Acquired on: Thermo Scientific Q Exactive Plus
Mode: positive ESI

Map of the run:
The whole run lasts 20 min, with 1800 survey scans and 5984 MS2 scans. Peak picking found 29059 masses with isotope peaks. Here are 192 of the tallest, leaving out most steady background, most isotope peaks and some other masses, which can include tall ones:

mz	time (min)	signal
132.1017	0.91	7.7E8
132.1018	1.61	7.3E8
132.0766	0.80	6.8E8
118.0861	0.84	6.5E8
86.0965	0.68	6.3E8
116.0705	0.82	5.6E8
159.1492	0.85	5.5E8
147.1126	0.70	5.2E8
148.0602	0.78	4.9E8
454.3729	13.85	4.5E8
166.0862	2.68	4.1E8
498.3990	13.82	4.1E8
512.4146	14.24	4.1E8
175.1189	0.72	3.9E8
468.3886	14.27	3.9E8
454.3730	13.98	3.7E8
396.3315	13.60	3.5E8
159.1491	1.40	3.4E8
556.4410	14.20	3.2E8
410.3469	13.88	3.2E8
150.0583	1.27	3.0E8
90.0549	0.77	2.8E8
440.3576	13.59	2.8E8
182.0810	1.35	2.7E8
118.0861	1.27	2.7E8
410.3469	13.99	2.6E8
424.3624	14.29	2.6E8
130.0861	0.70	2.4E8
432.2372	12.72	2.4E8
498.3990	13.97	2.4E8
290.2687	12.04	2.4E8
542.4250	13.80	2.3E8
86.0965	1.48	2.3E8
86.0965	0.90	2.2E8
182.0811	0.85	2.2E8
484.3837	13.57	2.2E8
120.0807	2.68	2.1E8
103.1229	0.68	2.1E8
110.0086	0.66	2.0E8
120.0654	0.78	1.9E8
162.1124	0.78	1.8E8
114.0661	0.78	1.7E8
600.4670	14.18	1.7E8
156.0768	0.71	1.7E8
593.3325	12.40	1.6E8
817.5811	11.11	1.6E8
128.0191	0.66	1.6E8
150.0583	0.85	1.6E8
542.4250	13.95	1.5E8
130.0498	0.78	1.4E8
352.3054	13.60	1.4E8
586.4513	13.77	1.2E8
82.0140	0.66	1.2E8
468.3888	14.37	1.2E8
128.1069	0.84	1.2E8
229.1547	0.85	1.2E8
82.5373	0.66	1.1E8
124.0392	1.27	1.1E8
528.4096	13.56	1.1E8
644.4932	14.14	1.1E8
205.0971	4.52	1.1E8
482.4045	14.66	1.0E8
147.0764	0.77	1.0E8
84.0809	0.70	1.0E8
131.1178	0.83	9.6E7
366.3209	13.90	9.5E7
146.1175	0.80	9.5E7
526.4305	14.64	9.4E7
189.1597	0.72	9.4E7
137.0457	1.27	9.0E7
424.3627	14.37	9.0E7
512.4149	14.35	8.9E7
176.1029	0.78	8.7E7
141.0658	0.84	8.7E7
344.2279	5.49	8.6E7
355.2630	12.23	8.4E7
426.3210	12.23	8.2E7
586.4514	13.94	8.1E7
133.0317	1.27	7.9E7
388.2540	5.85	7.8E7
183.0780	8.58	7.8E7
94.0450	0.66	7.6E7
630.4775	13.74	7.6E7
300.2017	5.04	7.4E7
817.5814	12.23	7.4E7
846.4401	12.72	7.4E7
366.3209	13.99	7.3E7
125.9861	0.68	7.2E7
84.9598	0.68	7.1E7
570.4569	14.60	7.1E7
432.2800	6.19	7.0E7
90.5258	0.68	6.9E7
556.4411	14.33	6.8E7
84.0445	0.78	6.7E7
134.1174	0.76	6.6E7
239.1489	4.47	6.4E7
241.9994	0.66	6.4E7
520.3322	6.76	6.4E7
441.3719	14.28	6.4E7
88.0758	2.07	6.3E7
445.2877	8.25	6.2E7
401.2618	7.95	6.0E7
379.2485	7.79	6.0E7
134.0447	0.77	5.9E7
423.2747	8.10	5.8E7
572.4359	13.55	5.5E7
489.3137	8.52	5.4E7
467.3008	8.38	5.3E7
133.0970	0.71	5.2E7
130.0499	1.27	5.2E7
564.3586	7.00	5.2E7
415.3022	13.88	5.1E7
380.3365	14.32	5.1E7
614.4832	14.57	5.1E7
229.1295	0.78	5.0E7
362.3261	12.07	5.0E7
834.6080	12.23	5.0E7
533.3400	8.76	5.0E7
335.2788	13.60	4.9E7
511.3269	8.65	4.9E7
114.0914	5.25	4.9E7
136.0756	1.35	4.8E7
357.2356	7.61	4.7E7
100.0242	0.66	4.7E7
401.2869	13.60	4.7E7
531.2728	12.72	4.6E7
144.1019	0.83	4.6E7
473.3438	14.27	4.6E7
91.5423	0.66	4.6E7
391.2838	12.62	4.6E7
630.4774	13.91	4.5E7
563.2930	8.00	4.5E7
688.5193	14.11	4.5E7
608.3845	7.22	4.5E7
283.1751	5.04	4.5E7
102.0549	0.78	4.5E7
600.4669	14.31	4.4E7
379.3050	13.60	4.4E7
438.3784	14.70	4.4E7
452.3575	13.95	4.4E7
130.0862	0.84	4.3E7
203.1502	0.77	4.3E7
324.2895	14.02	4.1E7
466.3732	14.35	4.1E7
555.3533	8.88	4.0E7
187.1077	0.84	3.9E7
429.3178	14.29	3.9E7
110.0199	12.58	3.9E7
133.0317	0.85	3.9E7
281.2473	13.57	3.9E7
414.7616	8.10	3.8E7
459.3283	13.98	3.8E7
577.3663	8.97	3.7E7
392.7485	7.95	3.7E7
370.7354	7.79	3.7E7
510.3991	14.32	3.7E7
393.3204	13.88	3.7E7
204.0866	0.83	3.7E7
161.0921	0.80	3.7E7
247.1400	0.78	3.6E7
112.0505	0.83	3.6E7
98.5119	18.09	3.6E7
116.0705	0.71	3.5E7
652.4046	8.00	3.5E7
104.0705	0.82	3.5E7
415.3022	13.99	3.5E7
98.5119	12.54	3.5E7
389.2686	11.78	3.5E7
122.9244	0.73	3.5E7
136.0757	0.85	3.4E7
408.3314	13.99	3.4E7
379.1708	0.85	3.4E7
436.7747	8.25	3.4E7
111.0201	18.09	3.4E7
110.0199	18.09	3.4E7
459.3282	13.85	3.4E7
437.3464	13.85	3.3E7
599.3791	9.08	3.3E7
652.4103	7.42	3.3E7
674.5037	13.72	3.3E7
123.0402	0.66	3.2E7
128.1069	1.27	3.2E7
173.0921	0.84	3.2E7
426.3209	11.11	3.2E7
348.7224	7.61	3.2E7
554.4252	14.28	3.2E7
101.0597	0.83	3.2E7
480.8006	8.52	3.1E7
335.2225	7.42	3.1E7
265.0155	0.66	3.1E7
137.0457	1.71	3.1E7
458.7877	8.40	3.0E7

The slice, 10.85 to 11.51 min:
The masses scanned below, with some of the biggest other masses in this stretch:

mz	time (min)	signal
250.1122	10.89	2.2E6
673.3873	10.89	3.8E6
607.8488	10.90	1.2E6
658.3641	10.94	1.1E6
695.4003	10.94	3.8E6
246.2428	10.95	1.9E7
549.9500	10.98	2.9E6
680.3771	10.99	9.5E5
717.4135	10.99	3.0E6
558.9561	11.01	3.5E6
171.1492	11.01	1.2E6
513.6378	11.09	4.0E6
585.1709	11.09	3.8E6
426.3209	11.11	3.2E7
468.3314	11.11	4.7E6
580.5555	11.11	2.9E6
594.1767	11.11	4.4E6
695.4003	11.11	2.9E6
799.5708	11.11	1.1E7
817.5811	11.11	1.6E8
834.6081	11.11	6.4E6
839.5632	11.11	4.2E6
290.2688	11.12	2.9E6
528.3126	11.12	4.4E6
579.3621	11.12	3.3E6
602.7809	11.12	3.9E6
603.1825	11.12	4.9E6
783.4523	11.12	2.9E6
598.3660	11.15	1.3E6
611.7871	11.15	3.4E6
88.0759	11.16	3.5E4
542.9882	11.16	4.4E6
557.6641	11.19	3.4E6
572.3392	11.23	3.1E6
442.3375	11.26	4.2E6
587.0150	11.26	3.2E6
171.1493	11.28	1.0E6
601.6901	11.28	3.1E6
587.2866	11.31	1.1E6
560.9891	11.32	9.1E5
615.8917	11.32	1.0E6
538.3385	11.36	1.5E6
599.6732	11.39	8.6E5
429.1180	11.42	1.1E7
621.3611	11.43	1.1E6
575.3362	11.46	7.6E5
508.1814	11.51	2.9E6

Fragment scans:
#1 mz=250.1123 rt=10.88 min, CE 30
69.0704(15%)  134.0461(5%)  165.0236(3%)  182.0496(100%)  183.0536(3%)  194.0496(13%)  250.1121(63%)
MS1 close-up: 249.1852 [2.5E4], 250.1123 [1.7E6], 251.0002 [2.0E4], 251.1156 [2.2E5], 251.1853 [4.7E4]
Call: Tentatively N-(3-methylbut-2-enyl)-2-methylsulfanyl-7H-purin-6-amine, CSc1nc(NCC=C(C)C)c2[nH]cnc2n1 (C11H15N5S, [M+H]+). Confidence 0.62.
Peaks:
  69.0704 C5H9+
  134.0461 C5H4N5+
  182.0496 C6H8N5S+
  194.0496 C7H8N5S+
  250.1121 precursor
Possible structures for C11H15N5S [M+H]+ (probability):
  0.62 N-(3-methylbut-2-enyl)-2-methylsulfanyl-7H-purin-6-amine, CSc1nc(NCC=C(C)C)c2[nH]cnc2n1
  0.38 other

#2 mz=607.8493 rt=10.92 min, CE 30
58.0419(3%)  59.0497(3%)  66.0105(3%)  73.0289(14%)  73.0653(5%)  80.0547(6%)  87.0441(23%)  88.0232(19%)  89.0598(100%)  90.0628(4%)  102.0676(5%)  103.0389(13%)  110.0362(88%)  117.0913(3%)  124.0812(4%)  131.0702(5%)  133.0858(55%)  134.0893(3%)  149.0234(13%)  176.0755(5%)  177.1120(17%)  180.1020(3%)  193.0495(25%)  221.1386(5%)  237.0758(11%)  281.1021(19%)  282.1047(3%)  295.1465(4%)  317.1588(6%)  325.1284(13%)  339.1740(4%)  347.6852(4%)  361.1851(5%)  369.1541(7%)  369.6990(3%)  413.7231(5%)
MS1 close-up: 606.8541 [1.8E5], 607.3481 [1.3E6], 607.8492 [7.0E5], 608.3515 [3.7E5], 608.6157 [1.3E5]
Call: Small ions: 103.0389 C4H7O3+, 89.0598 C4H9O2+, 87.0441 C4H7O2+, 73.0289 C3H5O2+. Formula: undetermined. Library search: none. The spectrum may be mixed.

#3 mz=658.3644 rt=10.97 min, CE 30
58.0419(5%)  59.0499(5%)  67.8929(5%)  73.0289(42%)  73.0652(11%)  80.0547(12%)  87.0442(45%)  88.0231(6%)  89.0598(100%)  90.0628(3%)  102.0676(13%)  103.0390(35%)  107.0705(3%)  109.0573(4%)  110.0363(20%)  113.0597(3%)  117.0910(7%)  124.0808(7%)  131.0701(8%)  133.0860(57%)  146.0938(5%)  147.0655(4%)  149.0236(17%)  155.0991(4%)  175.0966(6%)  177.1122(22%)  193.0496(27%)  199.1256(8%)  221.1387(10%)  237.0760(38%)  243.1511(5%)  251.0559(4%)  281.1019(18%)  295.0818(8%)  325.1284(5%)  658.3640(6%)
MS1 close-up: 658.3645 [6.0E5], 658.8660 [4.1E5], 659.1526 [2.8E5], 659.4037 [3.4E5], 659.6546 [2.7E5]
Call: Small ions: 131.0701 C6H11O3+, 117.0910 C6H13O2+, 103.0390 C4H7O3+, 89.0598 C4H9O2+, 87.0442 C4H7O2+, 73.0652 C4H9O+, 73.0289 C3H5O2+, 59.0499 C3H7O+. Formula: undetermined. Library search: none.

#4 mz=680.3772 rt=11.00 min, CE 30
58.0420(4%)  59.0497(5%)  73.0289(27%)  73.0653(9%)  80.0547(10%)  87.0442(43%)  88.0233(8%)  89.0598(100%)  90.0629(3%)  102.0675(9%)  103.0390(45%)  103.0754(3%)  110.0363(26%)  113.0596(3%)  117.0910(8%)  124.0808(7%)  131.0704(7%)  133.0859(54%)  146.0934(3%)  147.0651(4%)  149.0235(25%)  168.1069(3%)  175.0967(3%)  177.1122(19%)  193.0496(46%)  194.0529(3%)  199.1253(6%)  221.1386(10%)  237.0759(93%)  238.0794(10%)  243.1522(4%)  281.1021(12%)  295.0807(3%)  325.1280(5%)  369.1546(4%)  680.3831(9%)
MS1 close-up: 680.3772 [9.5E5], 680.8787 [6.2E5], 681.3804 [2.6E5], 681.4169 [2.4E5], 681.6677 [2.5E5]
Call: Small ions: 131.0704 C6H11O3+, 117.0910 C6H13O2+, 103.0390 C4H7O3+, 89.0598 C4H9O2+, 87.0442 C4H7O2+, 73.0653 C4H9O+, 73.0289 C3H5O2+, 59.0497 C3H7O+. Ranked ion formulas (unconfirmed): C37H55NNaO9+, score 0.21. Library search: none.

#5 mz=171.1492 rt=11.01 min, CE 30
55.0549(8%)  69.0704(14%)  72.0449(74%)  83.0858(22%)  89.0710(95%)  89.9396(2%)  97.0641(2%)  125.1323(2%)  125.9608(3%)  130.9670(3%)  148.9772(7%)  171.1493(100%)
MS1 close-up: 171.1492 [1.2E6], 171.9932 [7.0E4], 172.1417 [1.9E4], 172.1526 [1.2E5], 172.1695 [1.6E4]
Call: Ion C9H19N2O+, likely [M+H]+ of C9H18N2O; structure open. Confidence 0.89.
Peaks:
  55.0549 C4H7+
  69.0704 C5H9+
  72.0449 C3H6NO+
  83.0858 C6H11+
  89.0710 C3H9N2O+
  171.1493 precursor
Possible structures for C9H18N2O [M+H]+ (probability):
  0.28 3-Cyclohexyl-1,1-dimethylurea, CN(C)C(=O)NC1CCCCC1
  0.72 other

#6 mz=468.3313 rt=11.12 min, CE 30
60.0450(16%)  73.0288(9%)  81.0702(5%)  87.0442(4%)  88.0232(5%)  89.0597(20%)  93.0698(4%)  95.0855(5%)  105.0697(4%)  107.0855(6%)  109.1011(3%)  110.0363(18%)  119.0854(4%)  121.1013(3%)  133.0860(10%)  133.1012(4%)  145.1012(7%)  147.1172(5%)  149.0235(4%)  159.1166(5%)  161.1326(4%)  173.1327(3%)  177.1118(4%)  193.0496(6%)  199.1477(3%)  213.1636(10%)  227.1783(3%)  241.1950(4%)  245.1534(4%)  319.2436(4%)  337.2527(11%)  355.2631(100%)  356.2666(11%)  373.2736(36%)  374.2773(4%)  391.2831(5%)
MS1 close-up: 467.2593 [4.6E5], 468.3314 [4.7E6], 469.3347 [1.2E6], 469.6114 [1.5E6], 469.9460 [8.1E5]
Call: Ion C26H46NO6+, likely [M+NH4]+ of C26H42O6; structure open. Confidence 0.81. Class: Steroids and steroid derivatives.
Peaks:
  73.0288 C3H5O2+
  81.0702 C6H9+
  87.0442 C4H7O2+
  95.0855 C7H11+
  105.0697 C8H9+
  107.0855 C8H11+
  110.0363 C6H6O2+•
  145.1012 C11H13+
  147.1172 C11H15+
  149.0235 C8H5O3+
  159.1166 C12H15+
  193.0496 C10H9O4+
  213.1636 C16H21+
  241.1950 C18H25+
  337.2527 C24H33O+
  355.2631 C24H35O2+
  373.2736 C24H37O3+
  391.2831 C24H39O4+

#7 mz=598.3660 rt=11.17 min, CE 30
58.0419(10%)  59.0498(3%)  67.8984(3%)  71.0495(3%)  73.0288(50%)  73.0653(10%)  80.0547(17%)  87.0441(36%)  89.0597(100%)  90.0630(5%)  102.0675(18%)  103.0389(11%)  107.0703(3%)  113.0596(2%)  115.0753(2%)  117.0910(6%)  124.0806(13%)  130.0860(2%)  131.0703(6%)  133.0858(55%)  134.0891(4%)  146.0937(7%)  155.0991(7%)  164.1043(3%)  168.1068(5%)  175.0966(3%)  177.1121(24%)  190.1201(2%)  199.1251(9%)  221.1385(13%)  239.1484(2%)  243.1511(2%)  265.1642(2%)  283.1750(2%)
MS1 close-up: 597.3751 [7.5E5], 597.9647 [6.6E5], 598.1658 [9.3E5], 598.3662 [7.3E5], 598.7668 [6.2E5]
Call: Small ions: 131.0703 C6H11O3+, 117.0910 C6H13O2+, 103.0389 C4H7O3+, 89.0597 C4H9O2+, 87.0441 C4H7O2+, 73.0653 C4H9O+, 73.0288 C3H5O2+. Formula: undetermined. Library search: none. The spectrum may be mixed.

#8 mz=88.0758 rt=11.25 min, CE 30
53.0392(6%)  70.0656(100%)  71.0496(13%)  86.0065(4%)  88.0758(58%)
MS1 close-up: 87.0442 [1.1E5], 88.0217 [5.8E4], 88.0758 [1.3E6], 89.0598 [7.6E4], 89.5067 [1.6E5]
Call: Composition C4H10NO+; not identified further. Confidence 1.00.
Peaks:
  53.0392 C4H5+
  70.0656 C4H8N+
  71.0496 C4H7O+
  88.0758 precursor

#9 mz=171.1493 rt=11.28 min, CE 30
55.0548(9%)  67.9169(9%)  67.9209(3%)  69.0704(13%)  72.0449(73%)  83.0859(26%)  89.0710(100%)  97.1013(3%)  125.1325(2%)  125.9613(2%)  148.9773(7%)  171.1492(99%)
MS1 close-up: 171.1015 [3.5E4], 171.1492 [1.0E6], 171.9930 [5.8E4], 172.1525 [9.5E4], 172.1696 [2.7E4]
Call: Ion C9H19N2O+, likely [M+H]+ of C9H18N2O; structure open. Confidence 0.89.
Peaks:
  55.0548 C4H7+
  69.0704 C5H9+
  72.0449 C3H6NO+
  83.0859 C6H11+
  89.0710 C3H9N2O+
  171.1492 precursor
Possible structures for C9H18N2O [M+H]+ (probability):
  0.28 3-Cyclohexyl-1,1-dimethylurea, CN(C)C(=O)NC1CCCCC1
  0.72 other

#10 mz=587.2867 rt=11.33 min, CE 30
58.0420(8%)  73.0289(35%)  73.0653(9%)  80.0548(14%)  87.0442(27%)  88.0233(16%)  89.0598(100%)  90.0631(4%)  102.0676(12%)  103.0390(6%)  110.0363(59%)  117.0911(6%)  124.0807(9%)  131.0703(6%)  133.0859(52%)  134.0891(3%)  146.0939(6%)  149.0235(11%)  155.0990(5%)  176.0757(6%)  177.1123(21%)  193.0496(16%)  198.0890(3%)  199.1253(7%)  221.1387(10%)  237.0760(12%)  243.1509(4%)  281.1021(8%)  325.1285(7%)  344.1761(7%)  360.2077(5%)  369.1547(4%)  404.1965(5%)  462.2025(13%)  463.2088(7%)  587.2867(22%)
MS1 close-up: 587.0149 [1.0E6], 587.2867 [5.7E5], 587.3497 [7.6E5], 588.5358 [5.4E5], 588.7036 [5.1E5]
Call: Best ion formula, uncertain: C33H39N4O6+. This spectrum alone may not be enough to confirm it. Confidence 0.61. The spectrum may be mixed.
Peaks:
  73.0289 C3H5O2+
  73.0653 C4H9O+
  87.0442 C4H7O2+
  103.0390 C4H7O3+
  110.0363 C6H6O2+•
  117.0911 C6H13O2+
  131.0703 C6H11O3+
  149.0235 C8H5O3+
  193.0496 C10H9O4+
  237.0760 C12H13O5+
  325.1285 C17H17N4O3+
  344.1761 C22H22N3O+
  360.2077 C23H26N3O+
  404.1965 C24H26N3O3+
  462.2025 C26H28N3O5+
  587.2867 precursor
Possible structures for C33H38N4O6 [M+H]+ (probability):
  0.25 C=CC1=C(C)C(Cc2[nH]c(C=c3[nH]c(=CC4=NC(=O)C(C)C4=CC)c(C)c3CCC(=O)O)c(CCC(=O)O)c2C)NC1=O
  0.75 other

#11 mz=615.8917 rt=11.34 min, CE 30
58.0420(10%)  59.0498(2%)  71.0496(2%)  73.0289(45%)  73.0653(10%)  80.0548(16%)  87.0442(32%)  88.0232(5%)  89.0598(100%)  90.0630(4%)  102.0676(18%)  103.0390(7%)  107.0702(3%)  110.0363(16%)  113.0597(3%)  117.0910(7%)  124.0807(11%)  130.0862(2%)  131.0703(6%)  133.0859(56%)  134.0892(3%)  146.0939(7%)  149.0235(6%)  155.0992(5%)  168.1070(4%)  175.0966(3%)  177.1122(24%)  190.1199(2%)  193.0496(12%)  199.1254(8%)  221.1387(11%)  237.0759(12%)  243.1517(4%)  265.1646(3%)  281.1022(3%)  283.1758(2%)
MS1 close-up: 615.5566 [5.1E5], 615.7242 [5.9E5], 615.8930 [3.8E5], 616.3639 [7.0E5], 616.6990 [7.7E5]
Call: Small ions: 131.0703 C6H11O3+, 117.0910 C6H13O2+, 103.0390 C4H7O3+, 89.0598 C4H9O2+, 87.0442 C4H7O2+, 73.0653 C4H9O+, 73.0289 C3H5O2+. Formula: undetermined. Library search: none. The spectrum may be mixed.

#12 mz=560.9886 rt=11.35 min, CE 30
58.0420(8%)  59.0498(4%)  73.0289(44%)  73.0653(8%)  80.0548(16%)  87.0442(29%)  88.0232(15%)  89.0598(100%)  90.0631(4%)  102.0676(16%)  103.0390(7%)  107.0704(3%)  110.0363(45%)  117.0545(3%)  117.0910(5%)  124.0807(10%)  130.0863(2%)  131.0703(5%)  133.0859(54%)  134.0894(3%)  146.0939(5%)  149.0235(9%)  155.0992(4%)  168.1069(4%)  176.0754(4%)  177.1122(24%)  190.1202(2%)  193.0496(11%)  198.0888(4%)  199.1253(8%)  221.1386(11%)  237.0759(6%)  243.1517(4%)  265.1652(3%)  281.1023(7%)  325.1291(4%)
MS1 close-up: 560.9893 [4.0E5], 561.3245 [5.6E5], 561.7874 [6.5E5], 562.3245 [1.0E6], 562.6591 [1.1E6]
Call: Small ions: 117.0910 C6H13O2+, 103.0390 C4H7O3+, 89.0598 C4H9O2+, 87.0442 C4H7O2+, 73.0653 C4H9O+, 73.0289 C3H5O2+. Formula: undetermined. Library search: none. The spectrum may be mixed.

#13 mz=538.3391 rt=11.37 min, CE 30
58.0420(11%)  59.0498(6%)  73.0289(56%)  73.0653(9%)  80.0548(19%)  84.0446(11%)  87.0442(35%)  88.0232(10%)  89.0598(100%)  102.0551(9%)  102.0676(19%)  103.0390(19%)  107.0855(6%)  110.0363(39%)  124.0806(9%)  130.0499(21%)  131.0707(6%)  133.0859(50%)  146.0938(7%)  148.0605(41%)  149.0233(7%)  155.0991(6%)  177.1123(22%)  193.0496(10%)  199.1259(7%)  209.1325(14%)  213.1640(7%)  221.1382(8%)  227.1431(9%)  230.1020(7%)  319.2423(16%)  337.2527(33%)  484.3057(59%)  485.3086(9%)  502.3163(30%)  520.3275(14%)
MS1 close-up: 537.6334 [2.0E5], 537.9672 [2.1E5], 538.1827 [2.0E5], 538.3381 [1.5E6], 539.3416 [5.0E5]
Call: Likely Glu-CA, CC(CCC(=O)NC(CCC(=O)O)C(=O)O)C1CCC2C3C(O)CC4CC(O)CCC4(C)C3CC(O)C12C or a close isomer (C29H47NO8, [M+H]+). Confidence 0.86. Class: Steroids and steroid derivatives.
Peaks:
  59.0498 C3H7O+
  73.0289 C3H5O2+
  73.0653 C4H9O+
  84.0446 C4H6NO+
  87.0442 C4H7O2+
  102.0551 C4H8NO2+
  103.0390 C4H7O3+
  107.0855 C8H11+
  110.0363 C6H6O2+•
  130.0499 C5H8NO3+
  131.0707 C6H11O3+
  148.0605 C5H10NO4+
  149.0233 C8H5O3+
  193.0496 C10H9O4+
  209.1325 C16H17+
  213.1640 C16H21+
  227.1431 C16H19O+
  230.1020 C10H16NO5+
  484.3057 C29H42NO5+
  502.3163 C29H44NO6+
  520.3275 C29H46NO7+
Possible structures for C29H47NO8 [M+H]+ (probability):
  0.15 Glu-CA, CC(CCC(=O)NC(CCC(=O)O)C(=O)O)C1CCC2C3C(O)CC4CC(O)CCC4(C)C3CC(O)C12C
  0.85 other

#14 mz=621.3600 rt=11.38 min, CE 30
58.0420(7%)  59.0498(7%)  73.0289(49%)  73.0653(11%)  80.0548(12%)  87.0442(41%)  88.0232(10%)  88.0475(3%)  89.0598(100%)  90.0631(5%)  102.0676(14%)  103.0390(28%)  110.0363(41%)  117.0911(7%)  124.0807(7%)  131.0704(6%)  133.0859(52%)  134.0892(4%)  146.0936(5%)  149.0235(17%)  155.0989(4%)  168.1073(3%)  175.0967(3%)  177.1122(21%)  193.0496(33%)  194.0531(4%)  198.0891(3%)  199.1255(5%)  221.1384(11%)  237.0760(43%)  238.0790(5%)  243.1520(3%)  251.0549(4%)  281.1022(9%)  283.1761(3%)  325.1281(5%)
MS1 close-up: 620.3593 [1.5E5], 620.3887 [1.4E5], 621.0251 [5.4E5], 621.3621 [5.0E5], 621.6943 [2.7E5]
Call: Small ions: 131.0704 C6H11O3+, 117.0911 C6H13O2+, 103.0390 C4H7O3+, 89.0598 C4H9O2+, 87.0442 C4H7O2+, 73.0653 C4H9O+, 73.0289 C3H5O2+, 59.0498 C3H7O+. Ranked ion formulas (unconfirmed): C27H58O13P+, score 0.14. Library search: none. The spectrum may be mixed.

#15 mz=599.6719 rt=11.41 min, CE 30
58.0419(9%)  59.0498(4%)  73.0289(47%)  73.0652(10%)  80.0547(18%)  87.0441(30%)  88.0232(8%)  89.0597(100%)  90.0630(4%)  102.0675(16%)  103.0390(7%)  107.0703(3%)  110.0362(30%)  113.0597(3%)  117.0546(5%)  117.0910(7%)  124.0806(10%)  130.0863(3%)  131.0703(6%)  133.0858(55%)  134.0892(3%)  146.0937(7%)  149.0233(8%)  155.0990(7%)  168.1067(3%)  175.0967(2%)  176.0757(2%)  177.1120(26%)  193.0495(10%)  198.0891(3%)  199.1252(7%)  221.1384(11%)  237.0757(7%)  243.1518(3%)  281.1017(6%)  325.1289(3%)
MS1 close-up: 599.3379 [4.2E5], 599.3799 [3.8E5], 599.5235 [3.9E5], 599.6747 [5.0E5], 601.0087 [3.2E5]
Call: Small ions: 131.0703 C6H11O3+, 117.0910 C6H13O2+, 117.0546 C5H9O3+, 103.0390 C4H7O3+, 89.0597 C4H9O2+, 87.0441 C4H7O2+, 73.0652 C4H9O+, 73.0289 C3H5O2+. Formula: undetermined. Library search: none. The spectrum may be mixed.

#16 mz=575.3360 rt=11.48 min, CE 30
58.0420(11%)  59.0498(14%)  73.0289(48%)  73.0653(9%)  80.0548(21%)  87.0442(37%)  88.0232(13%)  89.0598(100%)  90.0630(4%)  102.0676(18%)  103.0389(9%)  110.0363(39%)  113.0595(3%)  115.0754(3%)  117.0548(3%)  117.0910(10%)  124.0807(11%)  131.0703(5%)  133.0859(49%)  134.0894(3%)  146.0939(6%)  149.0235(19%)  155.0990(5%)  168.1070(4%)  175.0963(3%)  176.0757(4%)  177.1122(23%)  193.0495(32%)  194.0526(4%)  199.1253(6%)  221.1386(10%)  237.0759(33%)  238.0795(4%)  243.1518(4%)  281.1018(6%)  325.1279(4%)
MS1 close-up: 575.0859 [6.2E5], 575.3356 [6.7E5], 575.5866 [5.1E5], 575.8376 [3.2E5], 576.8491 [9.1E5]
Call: Small ions: 117.0910 C6H13O2+, 103.0389 C4H7O3+, 89.0598 C4H9O2+, 87.0442 C4H7O2+, 73.0653 C4H9O+, 73.0289 C3H5O2+, 59.0498 C3H7O+. Formula: undetermined. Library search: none. The spectrum may be mixed.

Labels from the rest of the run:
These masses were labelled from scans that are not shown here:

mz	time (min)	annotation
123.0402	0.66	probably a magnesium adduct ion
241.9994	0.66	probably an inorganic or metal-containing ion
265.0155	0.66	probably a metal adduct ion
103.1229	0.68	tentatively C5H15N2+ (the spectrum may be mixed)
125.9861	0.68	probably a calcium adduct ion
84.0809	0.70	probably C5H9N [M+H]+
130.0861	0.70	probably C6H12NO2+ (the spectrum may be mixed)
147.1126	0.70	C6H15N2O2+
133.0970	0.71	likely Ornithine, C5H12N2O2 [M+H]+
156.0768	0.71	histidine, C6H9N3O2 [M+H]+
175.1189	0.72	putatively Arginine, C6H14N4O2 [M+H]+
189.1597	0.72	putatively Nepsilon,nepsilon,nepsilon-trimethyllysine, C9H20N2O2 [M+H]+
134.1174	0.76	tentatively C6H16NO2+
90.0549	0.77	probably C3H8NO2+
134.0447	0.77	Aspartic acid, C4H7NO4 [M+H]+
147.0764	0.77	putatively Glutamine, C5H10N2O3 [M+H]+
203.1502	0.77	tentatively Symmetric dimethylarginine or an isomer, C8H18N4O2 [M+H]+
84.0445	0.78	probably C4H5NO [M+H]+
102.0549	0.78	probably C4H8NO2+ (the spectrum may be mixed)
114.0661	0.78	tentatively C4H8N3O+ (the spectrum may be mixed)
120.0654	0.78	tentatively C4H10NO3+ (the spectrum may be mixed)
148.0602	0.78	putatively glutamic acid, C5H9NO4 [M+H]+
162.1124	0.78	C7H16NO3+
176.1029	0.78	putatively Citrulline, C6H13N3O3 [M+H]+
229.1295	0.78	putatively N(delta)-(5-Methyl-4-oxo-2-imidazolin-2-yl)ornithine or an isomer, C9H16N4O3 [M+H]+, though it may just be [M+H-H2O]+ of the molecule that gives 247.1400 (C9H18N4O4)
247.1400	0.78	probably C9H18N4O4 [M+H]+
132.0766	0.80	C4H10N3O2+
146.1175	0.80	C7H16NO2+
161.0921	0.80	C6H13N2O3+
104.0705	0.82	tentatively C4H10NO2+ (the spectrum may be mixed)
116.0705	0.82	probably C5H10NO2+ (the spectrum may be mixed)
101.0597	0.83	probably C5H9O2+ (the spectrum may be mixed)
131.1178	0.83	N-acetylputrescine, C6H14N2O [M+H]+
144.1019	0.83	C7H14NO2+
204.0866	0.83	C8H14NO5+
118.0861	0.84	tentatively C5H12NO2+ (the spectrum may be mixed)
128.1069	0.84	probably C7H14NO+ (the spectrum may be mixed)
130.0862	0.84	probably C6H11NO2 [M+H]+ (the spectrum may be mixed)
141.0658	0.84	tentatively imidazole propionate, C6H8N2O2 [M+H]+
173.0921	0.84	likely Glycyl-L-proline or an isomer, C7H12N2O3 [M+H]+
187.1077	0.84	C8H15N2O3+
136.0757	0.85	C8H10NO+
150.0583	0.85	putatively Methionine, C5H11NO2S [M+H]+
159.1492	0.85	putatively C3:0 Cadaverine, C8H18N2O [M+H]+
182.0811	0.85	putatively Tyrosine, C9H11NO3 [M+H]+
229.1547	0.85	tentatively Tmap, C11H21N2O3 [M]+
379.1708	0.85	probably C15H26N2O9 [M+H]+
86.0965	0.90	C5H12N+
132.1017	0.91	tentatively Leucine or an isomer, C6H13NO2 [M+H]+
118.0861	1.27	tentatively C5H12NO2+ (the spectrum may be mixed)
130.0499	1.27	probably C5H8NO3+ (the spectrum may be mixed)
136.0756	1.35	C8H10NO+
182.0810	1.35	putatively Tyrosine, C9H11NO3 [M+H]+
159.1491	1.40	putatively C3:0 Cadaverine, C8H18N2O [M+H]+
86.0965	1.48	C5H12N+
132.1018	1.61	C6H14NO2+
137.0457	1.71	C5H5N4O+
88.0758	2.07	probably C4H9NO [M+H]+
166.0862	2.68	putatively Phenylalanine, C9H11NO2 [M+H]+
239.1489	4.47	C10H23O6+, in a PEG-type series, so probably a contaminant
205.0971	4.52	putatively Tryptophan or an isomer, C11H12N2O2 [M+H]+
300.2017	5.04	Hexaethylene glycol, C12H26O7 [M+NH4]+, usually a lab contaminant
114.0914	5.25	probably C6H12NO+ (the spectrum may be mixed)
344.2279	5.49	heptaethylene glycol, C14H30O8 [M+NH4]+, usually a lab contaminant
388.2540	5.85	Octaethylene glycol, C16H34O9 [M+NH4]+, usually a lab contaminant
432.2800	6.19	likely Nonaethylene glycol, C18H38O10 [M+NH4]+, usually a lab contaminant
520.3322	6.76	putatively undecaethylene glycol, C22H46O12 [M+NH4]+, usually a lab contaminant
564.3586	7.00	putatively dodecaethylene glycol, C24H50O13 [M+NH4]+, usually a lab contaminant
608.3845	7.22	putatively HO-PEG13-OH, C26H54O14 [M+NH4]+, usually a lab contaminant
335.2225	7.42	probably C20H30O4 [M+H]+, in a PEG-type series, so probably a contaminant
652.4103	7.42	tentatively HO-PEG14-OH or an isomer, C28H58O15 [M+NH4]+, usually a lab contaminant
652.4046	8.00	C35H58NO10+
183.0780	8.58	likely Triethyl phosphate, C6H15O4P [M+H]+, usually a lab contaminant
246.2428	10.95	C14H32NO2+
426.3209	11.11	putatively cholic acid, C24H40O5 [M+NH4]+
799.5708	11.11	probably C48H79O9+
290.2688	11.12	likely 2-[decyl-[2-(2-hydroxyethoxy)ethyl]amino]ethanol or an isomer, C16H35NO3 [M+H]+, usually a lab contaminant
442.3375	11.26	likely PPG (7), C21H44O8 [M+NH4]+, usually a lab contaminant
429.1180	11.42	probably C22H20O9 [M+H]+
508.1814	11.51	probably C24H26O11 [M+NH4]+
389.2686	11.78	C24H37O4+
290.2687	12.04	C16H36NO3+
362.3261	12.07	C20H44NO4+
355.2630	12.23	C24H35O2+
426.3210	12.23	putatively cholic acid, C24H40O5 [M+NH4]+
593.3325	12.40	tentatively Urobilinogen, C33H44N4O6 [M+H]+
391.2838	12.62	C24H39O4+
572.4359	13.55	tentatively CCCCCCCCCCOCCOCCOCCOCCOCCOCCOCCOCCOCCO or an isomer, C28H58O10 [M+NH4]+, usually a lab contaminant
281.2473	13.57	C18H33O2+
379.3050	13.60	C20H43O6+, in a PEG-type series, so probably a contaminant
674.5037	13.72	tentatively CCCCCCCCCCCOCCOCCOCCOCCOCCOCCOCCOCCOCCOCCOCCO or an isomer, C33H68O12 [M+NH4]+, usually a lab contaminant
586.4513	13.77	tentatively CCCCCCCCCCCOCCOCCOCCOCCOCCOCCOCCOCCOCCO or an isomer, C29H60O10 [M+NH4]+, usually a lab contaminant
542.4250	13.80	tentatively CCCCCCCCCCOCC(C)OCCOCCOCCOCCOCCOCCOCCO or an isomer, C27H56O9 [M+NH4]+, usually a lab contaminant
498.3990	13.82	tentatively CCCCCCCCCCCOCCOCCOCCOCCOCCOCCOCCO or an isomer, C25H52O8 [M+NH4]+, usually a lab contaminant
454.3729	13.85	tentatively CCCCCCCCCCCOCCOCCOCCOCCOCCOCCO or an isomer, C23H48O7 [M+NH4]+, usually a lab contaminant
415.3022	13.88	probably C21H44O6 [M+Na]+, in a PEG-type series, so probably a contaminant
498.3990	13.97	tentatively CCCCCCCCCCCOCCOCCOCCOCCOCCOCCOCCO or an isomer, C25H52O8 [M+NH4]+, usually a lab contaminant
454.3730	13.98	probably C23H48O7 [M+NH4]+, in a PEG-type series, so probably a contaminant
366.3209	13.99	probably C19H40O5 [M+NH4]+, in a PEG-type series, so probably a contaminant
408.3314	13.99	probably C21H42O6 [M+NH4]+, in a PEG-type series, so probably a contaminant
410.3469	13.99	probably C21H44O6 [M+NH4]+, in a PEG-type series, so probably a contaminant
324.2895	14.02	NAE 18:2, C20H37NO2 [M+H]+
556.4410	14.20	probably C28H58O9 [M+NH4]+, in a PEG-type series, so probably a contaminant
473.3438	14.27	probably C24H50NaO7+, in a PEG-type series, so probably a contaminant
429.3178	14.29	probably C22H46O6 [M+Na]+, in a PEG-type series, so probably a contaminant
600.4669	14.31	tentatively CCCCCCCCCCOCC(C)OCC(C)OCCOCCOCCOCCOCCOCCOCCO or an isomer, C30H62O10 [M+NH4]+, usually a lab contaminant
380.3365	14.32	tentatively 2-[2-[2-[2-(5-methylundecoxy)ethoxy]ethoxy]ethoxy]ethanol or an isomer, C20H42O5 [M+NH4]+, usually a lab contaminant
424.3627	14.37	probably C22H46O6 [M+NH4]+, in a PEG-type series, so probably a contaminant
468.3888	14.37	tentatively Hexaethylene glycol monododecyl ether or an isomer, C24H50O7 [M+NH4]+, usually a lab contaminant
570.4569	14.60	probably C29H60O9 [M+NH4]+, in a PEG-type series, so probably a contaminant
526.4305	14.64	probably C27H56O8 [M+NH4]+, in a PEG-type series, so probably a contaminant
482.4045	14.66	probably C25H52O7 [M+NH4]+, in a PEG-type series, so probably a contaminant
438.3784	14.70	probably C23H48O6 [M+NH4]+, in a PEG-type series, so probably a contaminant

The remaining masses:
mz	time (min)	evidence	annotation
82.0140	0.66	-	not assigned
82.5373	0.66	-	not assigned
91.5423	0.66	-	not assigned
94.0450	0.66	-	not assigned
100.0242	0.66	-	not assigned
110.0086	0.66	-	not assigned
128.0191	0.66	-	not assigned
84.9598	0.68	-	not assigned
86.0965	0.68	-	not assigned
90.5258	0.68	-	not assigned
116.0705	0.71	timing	probably [M+H-NH3]+ of the molecule that gives 133.0970 (likely Ornithine)
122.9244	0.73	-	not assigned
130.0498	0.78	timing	probably [M+H-NH3]+ of the molecule that gives 147.0764 (putatively Glutamine)
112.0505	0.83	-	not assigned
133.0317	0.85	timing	probably [M+H-NH3]+ of the molecule that gives 150.0583 (putatively Methionine)
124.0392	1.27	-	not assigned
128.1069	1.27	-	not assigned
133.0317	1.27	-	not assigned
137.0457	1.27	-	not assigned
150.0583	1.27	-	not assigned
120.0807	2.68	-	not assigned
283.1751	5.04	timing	probably [M+H]+ of the molecule that gives 300.2017 (Hexaethylene glycol), usually a lab contaminant
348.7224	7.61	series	probably an ethoxylated polymer, in a series with steps of C2H4O
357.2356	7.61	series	probably an ethoxylated polymer, in a series with steps of C2H4O
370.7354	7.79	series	probably an ethoxylated polymer, in a series with steps of C2H4O
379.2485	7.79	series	probably an ethoxylated polymer, in a series with steps of C2H4O
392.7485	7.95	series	probably an ethoxylated polymer, in a series with steps of C2H4O
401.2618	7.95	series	probably an ethoxylated polymer, in a series with steps of C2H4O
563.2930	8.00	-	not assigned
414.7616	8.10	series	probably an ethoxylated polymer, in a series with steps of C2H4O
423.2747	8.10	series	probably an ethoxylated polymer, in a series with steps of C2H4O
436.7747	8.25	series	probably an ethoxylated polymer, in a series with steps of C2H4O
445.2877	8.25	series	probably an ethoxylated polymer, in a series with steps of C2H4O
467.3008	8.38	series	probably an ethoxylated polymer, in a series with steps of C2H4O
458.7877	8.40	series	probably an ethoxylated polymer, in a series with steps of C2H4O
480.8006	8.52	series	probably an ethoxylated polymer, in a series with steps of C2H4O
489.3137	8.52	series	probably an ethoxylated polymer, in a series with steps of C2H4O
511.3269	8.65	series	probably an ethoxylated polymer, in a series with steps of C2H4O
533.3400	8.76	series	probably an ethoxylated polymer, in a series with steps of C2H4O
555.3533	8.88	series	probably an ethoxylated polymer, in a series with steps of C2H4O
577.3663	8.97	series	probably an ethoxylated polymer, in a series with steps of C2H4O
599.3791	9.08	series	probably an ethoxylated polymer, in a series with steps of C2H4O
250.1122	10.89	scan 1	tentatively N-(3-methylbut-2-enyl)-2-methylsulfanyl-7H-purin-6-amine, C11H15N5S [M+H]+
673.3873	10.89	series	probably an ethoxylated polymer, in a series with steps of C2H4O
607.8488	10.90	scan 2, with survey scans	probably an isotope peak of 607.3483
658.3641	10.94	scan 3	not assigned
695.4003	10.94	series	probably an ethoxylated polymer, in a series with steps of C2H4O
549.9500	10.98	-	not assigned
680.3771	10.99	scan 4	not assigned
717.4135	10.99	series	probably an ethoxylated polymer, in a series with steps of C2H4O
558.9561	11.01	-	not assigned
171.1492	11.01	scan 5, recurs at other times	probably C9H18N2O [M+H]+ (perhaps background, or a peak's tail)
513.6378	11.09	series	probably an ethoxylated polymer, in a series with steps of C2H4O
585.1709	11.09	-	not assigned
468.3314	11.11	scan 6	probably C26H42O6 [M+NH4]+
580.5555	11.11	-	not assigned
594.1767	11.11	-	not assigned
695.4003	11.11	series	probably an ethoxylated polymer, in a series with steps of C2H4O
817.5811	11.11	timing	probably [2M+H]+ of the molecule that gives 426.3209 (putatively cholic acid)
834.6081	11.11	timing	probably [2M+NH4]+ of the molecule that gives 426.3209 (putatively cholic acid)
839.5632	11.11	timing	probably [2M+Na]+ of the molecule that gives 426.3209 (putatively cholic acid)
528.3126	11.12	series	probably an ethoxylated polymer, in a series with steps of C2H4O
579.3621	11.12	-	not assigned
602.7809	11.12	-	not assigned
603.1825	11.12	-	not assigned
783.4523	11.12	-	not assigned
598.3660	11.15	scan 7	not assigned
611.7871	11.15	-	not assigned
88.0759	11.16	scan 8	C4H10NO+
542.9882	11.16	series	probably an ethoxylated polymer, in a series with steps of C2H4O
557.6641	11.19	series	probably an ethoxylated polymer, in a series with steps of C2H4O
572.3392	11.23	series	probably an ethoxylated polymer, in a series with steps of C2H4O
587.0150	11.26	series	probably an ethoxylated polymer, in a series with steps of C2H4O
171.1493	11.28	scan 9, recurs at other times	probably C9H18N2O [M+H]+ (perhaps background, or a peak's tail)
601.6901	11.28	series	probably an ethoxylated polymer, in a series with steps of C2H4O
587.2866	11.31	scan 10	tentatively C33H39N4O6+ (the spectrum may be mixed)
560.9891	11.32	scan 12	not assigned
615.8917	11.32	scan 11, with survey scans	probably an isotope peak of 615.5566
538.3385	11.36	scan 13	likely Glu-CA or an isomer, C29H47NO8 [M+H]+
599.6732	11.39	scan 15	not assigned
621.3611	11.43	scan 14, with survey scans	probably an isotope peak of 621.0253
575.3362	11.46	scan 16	not assigned
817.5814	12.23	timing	probably [2M+H]+ of the molecule that gives 426.3210 (putatively cholic acid)
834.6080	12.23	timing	probably [2M+NH4]+ of the molecule that gives 426.3210 (putatively cholic acid)
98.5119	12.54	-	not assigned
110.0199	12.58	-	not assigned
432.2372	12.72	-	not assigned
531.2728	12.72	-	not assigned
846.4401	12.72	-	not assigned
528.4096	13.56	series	probably an ethoxylated polymer, in a series with steps of C2H4O
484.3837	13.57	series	probably an ethoxylated polymer, in a series with steps of C2H4O
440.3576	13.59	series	probably an ethoxylated polymer, in a series with steps of C2H4O
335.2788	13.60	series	probably an ethoxylated polymer, in a series with steps of C2H4O
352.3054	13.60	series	probably an ethoxylated polymer, in a series with steps of C2H4O
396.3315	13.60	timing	probably [M+NH4]+ of the molecule that gives 379.3050 (C20H42O6), in a PEG-type series, so probably a contaminant
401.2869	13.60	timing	probably [M+Na]+ of the molecule that gives 379.3050 (C20H42O6), in a PEG-type series, so probably a contaminant
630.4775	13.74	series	probably an ethoxylated polymer, in a series with steps of C2H4O
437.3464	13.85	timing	probably [M+H]+ of the molecule that gives 454.3729 (tentatively CCCCCCCCCCCOCCOCCOCCOCCOCCOCCO or an isomer), usually a lab contaminant
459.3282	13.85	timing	probably [M+Na]+ of the molecule that gives 454.3729 (tentatively CCCCCCCCCCCOCCOCCOCCOCCOCCOCCO or an isomer), usually a lab contaminant
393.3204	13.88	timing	probably [M+H]+ of the molecule that gives 415.3022 (C21H44O6), in a PEG-type series, so probably a contaminant
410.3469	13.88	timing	probably [M+NH4]+ of the molecule that gives 415.3022 (C21H44O6), in a PEG-type series, so probably a contaminant
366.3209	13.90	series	probably an ethoxylated polymer, in a series with steps of C2H4O
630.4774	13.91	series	probably an ethoxylated polymer, in a series with steps of C2H4O
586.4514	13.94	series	probably an ethoxylated polymer, in a series with steps of C2H4O
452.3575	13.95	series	probably an ethoxylated polymer, in a series with steps of C2H4O
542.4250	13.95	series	probably an ethoxylated polymer, in a series with steps of C2H4O
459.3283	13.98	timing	probably [M+Na]+ of the molecule that gives 454.3730 (C23H48O7), in a PEG-type series, so probably a contaminant
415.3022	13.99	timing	probably [M+Na]+ of the molecule that gives 410.3469 (C21H44O6), in a PEG-type series, so probably a contaminant
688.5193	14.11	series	probably an ethoxylated polymer, in a series with steps of C2H4O
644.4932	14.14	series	probably an ethoxylated polymer, in a series with steps of C2H4O
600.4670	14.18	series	probably an ethoxylated polymer, in a series with steps of C2H4O
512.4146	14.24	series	probably an ethoxylated polymer, in a series with steps of C2H4O
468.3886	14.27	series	probably an ethoxylated polymer, in a series with steps of C2H4O
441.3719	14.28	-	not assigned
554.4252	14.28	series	probably an ethoxylated polymer, in a series with steps of C2H4O
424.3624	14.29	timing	probably [M+NH4]+ of the molecule that gives 429.3178 (C22H46O6), in a PEG-type series, so probably a contaminant
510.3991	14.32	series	probably an ethoxylated polymer, in a series with steps of C2H4O
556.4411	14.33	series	probably an ethoxylated polymer, in a series with steps of C2H4O
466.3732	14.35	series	probably an ethoxylated polymer, in a series with steps of C2H4O
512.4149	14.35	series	probably an ethoxylated polymer, in a series with steps of C2H4O
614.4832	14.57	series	probably an ethoxylated polymer, in a series with steps of C2H4O
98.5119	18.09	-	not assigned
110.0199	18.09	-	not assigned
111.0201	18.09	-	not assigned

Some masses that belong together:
- At 0.71 min, 2 masses probably come from one molecule, likely Ornithine (C5H12N2O2): 133.0970 [M+H]+ and 116.0705 [M+H-NH3]+.
- At 0.77 min, 2 masses probably come from one molecule, putatively Glutamine (C5H10N2O3): 147.0764 [M+H]+ and 130.0498 [M+H-NH3]+.
- At 0.85 min, 2 masses probably come from one molecule, putatively Methionine (C5H11NO2S): 150.0583 [M+H]+ and 133.0317 [M+H-NH3]+.
- At 5.04 min, 2 masses probably come from one molecule, Hexaethylene glycol (C12H26O7), usually a lab contaminant: 300.2017 [M+NH4]+ and 283.1751 [M+H]+.
- At 11.11 min, 4 masses probably come from one molecule, putatively cholic acid (C24H40O5): 426.3209 [M+NH4]+, 817.5811 [2M+H]+, 839.5632 [2M+Na]+ and 834.6081 [2M+NH4]+.
- At 12.23 min, 3 masses probably come from one molecule, putatively cholic acid (C24H40O5): 426.3210 [M+NH4]+, 817.5814 [2M+H]+ and 834.6080 [2M+NH4]+.
- At 13.60 min, 3 masses probably come from one molecule, C20H42O6, in a PEG-type series, so probably a contaminant: 379.3050 [M+H]+, 401.2869 [M+Na]+ and 396.3315 [M+NH4]+.
- At 13.85 min, 3 masses probably come from one molecule, tentatively CCCCCCCCCCCOCCOCCOCCOCCOCCOCCO or an isomer (C23H48O7), usually a lab contaminant: 454.3729 [M+NH4]+, 437.3464 [M+H]+ and 459.3282 [M+Na]+.
- At 13.88 min, 3 masses probably come from one molecule, C21H44O6, in a PEG-type series, so probably a contaminant: 415.3022 [M+Na]+, 393.3204 [M+H]+ and 410.3469 [M+NH4]+.
- At 13.98 min, 2 masses probably come from one molecule, C23H48O7, in a PEG-type series, so probably a contaminant: 454.3730 [M+NH4]+ and 459.3283 [M+Na]+.
- At 13.99 min, 2 masses probably come from one molecule, C21H44O6, in a PEG-type series, so probably a contaminant: 410.3469 [M+NH4]+ and 415.3022 [M+Na]+.
- At 14.29 min, 2 masses probably come from one molecule, C22H46O6, in a PEG-type series, so probably a contaminant: 429.3178 [M+Na]+ and 424.3624 [M+NH4]+.